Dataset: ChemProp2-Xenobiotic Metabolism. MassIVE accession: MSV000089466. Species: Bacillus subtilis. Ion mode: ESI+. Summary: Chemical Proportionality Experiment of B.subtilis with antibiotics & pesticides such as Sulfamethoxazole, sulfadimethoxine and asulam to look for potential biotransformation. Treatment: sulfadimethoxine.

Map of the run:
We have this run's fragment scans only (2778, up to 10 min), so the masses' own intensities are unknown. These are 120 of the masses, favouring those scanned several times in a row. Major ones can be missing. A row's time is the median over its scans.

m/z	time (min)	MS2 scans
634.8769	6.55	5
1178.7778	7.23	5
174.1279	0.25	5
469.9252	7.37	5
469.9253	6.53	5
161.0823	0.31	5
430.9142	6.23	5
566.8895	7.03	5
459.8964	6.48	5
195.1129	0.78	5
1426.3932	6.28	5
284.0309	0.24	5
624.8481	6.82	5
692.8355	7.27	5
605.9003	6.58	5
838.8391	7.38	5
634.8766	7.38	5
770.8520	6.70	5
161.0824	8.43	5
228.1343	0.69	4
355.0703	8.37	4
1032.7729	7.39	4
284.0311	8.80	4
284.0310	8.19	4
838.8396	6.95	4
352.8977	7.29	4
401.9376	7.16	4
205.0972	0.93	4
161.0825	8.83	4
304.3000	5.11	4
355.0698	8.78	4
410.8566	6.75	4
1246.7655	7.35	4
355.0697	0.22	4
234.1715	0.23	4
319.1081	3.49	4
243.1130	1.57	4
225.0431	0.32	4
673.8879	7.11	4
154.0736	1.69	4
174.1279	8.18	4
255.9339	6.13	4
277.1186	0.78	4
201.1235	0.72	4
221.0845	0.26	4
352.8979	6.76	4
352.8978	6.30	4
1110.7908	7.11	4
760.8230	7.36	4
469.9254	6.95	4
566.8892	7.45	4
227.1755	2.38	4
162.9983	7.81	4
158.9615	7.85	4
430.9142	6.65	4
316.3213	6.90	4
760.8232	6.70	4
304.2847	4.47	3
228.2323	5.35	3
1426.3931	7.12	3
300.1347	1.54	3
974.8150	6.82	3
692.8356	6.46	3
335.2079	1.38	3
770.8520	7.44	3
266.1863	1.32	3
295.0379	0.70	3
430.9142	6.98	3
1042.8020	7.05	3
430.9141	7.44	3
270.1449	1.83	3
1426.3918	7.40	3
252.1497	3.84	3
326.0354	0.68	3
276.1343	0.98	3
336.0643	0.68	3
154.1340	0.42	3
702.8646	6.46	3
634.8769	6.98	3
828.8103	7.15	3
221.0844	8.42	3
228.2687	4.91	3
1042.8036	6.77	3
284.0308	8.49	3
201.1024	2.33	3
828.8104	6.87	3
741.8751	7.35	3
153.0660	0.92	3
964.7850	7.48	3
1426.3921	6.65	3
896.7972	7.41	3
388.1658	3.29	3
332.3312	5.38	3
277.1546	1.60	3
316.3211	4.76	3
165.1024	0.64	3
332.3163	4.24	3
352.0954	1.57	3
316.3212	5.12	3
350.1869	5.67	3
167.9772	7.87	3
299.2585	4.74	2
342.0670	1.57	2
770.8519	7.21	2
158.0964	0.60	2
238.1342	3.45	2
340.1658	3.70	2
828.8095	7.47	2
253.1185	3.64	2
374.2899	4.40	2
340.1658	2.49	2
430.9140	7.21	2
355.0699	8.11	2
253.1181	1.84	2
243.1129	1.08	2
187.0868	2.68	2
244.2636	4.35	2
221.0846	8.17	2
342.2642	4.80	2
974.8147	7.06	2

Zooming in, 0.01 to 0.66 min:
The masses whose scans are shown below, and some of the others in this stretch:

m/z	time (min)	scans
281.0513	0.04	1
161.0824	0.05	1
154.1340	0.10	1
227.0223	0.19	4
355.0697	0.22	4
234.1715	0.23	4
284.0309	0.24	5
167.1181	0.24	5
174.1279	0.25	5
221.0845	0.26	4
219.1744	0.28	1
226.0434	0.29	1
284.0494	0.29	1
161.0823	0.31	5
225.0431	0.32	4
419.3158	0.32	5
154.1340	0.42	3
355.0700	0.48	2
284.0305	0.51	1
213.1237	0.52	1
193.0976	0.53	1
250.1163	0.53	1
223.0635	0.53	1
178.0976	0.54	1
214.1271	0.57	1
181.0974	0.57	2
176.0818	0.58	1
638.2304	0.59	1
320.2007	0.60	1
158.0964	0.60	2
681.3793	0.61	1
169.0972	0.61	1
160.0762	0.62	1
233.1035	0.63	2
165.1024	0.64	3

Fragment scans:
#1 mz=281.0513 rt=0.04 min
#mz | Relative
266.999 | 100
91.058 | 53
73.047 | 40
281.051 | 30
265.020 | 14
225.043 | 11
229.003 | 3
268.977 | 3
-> Reads as siloxane background ion.

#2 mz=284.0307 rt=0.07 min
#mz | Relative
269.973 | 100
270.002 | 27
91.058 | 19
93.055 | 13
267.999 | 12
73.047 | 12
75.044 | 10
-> Reads as inorganic or metal-containing ion. This scan alone may not settle the call.

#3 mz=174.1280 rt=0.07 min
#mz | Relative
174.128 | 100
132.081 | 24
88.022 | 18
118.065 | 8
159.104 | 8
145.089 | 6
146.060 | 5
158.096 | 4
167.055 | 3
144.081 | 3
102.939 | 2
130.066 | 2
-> Tentatively 2,2,4-Trimethyl-1,2-dihydroquinoline, CC1=CC(C)(C)Nc2ccccc21 (C12H15N, [M+H]+).
Annotated peaks: 174.128 C12H16N+ (precursor); 159.104 C11H13N+•; 158.096 C11H12N+ (CH4 lost); 145.089 C10H11N+•; 144.081 C10H10N+ (C2H6 lost); 132.081 C9H10N+ (C3H6 lost); 130.066 C9H8N+ (C3H8 lost); 118.065 C8H8N+ (C4H8 lost)
Structure candidates for C12H15N [M+H]+, most likely first: 2,2,4-Trimethyl-1,2-dihydroquinoline, CC1=CC(C)(C)Nc2ccccc21, p=0.66; something else, p=0.34

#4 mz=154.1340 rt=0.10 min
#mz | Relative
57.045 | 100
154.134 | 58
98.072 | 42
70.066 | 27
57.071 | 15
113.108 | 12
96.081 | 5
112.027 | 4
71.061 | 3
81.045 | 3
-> Ion C8H16N3+, likely [M+H]+ of C8H15N3; structure open.
Annotated peaks: 154.134 C8H16N3+ (precursor); 113.108 C6H13N2+ (C2H3N lost); 98.072 C4H8N3+ (C4H8 lost); 96.081 C6H10N+ (C2H6N2 lost); 70.066 C4H8N+ (C4H8N2 lost); 57.071 C4H9+ (C4H7N3 lost); 57.045 C2H5N2+ (C6H11N lost)

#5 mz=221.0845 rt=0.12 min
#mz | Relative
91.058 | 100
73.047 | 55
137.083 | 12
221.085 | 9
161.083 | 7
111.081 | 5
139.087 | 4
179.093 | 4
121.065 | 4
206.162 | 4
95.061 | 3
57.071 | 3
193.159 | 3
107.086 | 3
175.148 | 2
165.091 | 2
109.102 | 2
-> Reads as metal adduct ion.

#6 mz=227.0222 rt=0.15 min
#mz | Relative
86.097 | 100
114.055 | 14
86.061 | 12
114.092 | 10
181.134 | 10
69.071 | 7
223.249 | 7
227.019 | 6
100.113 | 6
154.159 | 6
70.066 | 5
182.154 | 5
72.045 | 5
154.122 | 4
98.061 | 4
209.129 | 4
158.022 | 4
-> No annotation.

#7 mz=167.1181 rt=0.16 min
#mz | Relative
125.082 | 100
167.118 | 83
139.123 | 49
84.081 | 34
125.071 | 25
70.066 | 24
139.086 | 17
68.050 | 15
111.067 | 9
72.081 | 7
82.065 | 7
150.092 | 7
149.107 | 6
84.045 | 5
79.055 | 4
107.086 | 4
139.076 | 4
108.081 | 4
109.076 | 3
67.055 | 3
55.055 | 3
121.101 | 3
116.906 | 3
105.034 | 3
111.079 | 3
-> Ion formula C9H15N2O+; adduct and structure open.
Annotated peaks: 167.118 C9H15N2O+ (precursor); 150.092 C9H12NO+ (NH3 lost); 149.107 C9H13N2+ (H2O lost); 139.123 C8H15N2+ (CO lost); 139.086 C7H11N2O+ (C2H4 lost); 125.071 C6H9N2O+ (C3H6 lost); 107.086 C8H11+ (CH4N2O lost); 84.081 C5H10N+ (C4H5NO lost); 84.045 C4H6NO+ (C5H9N lost); 82.065 C5H8N+ (C4H7NO lost); 79.055 C6H7+ (C3H8N2O lost); 72.081 C4H10N+ (C5H5NO lost); 70.066 C4H8N+ (C5H7NO lost); 68.050 C4H6N+ (C5H9NO lost)

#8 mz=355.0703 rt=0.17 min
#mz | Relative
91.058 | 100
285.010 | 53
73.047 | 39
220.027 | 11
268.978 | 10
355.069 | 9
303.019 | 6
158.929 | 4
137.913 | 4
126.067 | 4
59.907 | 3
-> Reads as siloxane background ion.

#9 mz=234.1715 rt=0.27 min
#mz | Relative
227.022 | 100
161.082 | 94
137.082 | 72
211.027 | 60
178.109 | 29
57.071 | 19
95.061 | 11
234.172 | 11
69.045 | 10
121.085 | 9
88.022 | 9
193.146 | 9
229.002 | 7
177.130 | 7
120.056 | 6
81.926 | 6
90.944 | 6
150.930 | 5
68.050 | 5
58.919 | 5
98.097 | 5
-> Ion C12H20N5+, likely [M+H]+ of C12H19N5; structure open.
Annotated peaks: 234.172 C12H20N5+ (precursor); 193.146 C10H17N4+ (C2H3N lost); 178.109 C8H12N5+ (C4H8 lost); 161.082 C8H9N4+ (C4H11N lost); 137.082 C6H9N4+ (C6H11N lost); 120.056 C6H6N3+; 98.097 C6H12N+; 95.061 C5H7N2+; 69.045 C3H5N2+; 68.050 C4H6N+; 57.071 C4H9+

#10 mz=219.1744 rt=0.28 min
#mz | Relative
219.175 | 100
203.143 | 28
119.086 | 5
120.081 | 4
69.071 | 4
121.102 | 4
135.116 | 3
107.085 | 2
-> Candidate ion formulas, none certain: C15H23O+, score 0.72. If C15H23O+: assigned ions: 203.143 C14H19O+, 135.116 C10H15+, 121.102 C9H13+, 119.086 C9H11+, 107.085 C8H11+, 69.071 C5H9+.

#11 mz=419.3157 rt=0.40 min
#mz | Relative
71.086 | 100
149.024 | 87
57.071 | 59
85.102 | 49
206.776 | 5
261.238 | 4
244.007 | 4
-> Ion C26H43O4+, likely [M+H]+ of C26H42O4; structure open. Class: Benzene and substituted derivatives.
Annotated peaks: 149.024 C8H5O3+; 85.102 C6H13+; 71.086 C5H11+; 57.071 C4H9+

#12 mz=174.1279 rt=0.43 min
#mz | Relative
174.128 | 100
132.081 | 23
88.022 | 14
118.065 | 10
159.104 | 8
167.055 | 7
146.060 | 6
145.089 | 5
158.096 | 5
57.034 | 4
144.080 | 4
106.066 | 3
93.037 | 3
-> Tentatively 2,2,4-Trimethyl-1,2-dihydroquinoline, CC1=CC(C)(C)Nc2ccccc21 (C12H15N, [M+H]+).
Annotated peaks: 174.128 C12H16N+ (precursor); 159.104 C11H13N+•; 158.096 C11H12N+ (CH4 lost); 145.089 C10H11N+•; 144.080 C10H10N+ (C2H6 lost); 132.081 C9H10N+ (C3H6 lost); 118.065 C8H8N+ (C4H8 lost); 106.066 C7H8N+ (C5H8 lost)
Structure candidates for C12H15N [M+H]+, most likely first: 2,2,4-Trimethyl-1,2-dihydroquinoline, CC1=CC(C)(C)Nc2ccccc21, p=0.66; something else, p=0.34

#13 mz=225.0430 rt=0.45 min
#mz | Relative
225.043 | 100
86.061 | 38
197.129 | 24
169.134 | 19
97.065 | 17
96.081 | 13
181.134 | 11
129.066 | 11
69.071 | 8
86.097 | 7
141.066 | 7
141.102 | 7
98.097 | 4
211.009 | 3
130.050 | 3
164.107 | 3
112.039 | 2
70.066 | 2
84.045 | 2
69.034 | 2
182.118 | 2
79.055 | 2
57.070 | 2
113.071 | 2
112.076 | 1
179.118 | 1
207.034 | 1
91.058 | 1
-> Small ions: 112.039 C5H6NO2+, 97.065 C6H9O+, 86.061 C4H8NO+, 84.045 C4H6NO+, 70.066 C4H8N+, 69.071 C5H9+.

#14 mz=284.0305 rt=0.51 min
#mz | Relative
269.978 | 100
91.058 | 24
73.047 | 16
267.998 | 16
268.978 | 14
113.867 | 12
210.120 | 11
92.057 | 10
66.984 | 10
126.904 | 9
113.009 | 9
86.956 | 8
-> Reads as inorganic or metal-containing ion. This scan alone may not settle the call.

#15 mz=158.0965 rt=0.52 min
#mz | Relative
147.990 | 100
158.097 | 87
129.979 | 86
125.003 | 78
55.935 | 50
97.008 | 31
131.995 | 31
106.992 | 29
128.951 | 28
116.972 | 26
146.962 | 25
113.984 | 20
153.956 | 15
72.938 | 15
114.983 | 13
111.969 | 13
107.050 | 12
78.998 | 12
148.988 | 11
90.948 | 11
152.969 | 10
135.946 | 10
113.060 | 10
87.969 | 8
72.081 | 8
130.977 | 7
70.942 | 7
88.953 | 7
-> Best ion formula, uncertain: C11H12N+. Possibly formed in the source. Some main peaks are unassigned, so the spectrum may be mixed.

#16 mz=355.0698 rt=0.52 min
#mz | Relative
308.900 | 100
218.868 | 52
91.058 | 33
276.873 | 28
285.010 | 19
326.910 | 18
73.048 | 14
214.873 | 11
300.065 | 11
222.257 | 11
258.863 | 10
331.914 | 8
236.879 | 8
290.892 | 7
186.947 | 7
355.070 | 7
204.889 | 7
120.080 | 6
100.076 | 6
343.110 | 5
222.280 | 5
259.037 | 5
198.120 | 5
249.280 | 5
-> Reads as inorganic or metal-containing ion.

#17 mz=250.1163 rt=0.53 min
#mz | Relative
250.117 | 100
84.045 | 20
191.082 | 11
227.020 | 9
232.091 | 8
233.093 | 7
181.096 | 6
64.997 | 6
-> Ion C10H17N3NaO3+, likely [M+Na]+ of C10H17N3O3; structure open. Class: Carboxylic acids and derivatives. This ion alone may not settle the call.
Annotated peaks: 250.117 C10H17N3NaO3+ (precursor); 191.082 C10H11N2O2+; 181.096 C7H14N2NaO2+ (C3H3NO lost); 84.045 C4H6NO+

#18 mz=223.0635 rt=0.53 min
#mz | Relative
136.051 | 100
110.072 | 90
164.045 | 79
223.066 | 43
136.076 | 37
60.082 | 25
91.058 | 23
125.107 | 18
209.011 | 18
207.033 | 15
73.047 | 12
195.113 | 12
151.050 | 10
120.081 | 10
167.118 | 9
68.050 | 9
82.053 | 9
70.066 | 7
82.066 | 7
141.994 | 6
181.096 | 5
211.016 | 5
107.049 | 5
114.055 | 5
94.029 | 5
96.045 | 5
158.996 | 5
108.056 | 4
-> Small ions: 136.076 C8H10NO+, 120.081 C8H10N+, 110.072 C5H8N3+, 107.049 C7H7O+, 96.045 C5H6NO+, 94.029 C5H4NO+, 82.066 C5H8N+, 70.066 C4H8N+, 68.050 C4H6N+. Possible markers: 136.076 (tyrosine immonium), 110.072 (histidine immonium).

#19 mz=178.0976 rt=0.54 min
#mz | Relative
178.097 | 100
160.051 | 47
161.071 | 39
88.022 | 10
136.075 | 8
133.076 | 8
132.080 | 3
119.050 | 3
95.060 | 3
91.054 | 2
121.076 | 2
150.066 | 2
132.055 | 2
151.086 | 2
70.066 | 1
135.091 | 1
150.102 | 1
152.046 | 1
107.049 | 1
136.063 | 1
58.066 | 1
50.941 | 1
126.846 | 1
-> Best ion formula, uncertain: C9H12N3O+.

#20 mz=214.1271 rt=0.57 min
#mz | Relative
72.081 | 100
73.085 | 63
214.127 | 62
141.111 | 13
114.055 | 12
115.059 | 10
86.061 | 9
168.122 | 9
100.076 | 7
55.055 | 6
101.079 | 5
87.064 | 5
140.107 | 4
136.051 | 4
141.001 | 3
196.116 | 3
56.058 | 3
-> Ion C10H17N2O3+, likely [M+H]+ of C10H16N2O3; structure open. Class: Carboxylic acids and derivatives. The selected precursor is its M+1 isotope peak.

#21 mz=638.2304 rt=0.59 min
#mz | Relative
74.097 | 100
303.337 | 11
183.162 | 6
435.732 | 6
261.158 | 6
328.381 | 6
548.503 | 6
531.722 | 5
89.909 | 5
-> Small ions: 74.097 C4H12N+. Candidate ion formulas, none certain: C26H40NO17+, score 0.19.

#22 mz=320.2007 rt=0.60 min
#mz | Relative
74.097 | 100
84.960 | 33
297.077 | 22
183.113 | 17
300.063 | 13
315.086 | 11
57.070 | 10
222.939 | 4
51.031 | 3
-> Small ions: 74.097 C4H12N+, 57.070 C4H9+.

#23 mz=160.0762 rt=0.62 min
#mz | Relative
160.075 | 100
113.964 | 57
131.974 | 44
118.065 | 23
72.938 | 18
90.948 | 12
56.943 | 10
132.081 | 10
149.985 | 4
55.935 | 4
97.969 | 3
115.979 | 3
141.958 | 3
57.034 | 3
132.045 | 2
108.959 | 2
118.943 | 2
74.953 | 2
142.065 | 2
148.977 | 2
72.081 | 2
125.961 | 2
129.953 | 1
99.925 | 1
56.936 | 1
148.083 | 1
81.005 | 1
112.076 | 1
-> Ion formula C10H10NO+; adduct and structure open. This scan alone may not settle the call. Some main peaks are unassigned, so the spectrum may be mixed.

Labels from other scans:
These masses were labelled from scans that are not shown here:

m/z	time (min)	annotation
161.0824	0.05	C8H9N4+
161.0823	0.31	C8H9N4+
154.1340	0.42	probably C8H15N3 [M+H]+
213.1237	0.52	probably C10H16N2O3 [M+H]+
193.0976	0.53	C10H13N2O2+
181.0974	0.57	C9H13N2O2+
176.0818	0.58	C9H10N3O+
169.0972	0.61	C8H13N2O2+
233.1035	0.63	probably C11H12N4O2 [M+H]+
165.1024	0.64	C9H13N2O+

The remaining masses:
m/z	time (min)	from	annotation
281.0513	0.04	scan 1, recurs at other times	probably a siloxane background ion (perhaps background, or a peak's tail)
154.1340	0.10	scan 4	probably C8H15N3 [M+H]+
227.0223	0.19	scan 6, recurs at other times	unassigned (perhaps background, or a peak's tail)
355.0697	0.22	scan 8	probably a siloxane background ion
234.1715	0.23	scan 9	probably C12H19N5 [M+H]+
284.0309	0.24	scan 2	probably an inorganic or metal-containing ion
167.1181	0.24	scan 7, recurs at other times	C9H15N2O+ (perhaps background, or a peak's tail)
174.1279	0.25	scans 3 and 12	tentatively 2,2,4-Trimethyl-1,2-dihydroquinoline, C12H15N [M+H]+, usually a lab contaminant
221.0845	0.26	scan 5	probably a metal adduct ion
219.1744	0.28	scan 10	unassigned
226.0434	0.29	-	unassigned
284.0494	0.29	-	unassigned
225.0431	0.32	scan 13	unassigned
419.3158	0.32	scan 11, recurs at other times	probably C26H42O4 [M+H]+ (perhaps background, or a peak's tail)
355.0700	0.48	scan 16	probably an inorganic or metal-containing ion
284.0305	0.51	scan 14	probably an inorganic or metal-containing ion
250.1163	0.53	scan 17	probably C10H17N3O3 [M+Na]+
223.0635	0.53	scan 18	unassigned
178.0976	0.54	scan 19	tentatively C9H12N3O+
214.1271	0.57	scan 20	perhaps an isotope peak of C10H17N2O3+
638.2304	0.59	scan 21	unassigned
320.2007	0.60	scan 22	unassigned
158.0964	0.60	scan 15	tentatively C11H12N+ (the spectrum may be mixed)
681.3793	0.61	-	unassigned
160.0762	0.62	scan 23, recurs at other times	probably C10H10NO+ (the spectrum may be mixed) (perhaps background, or a peak's tail)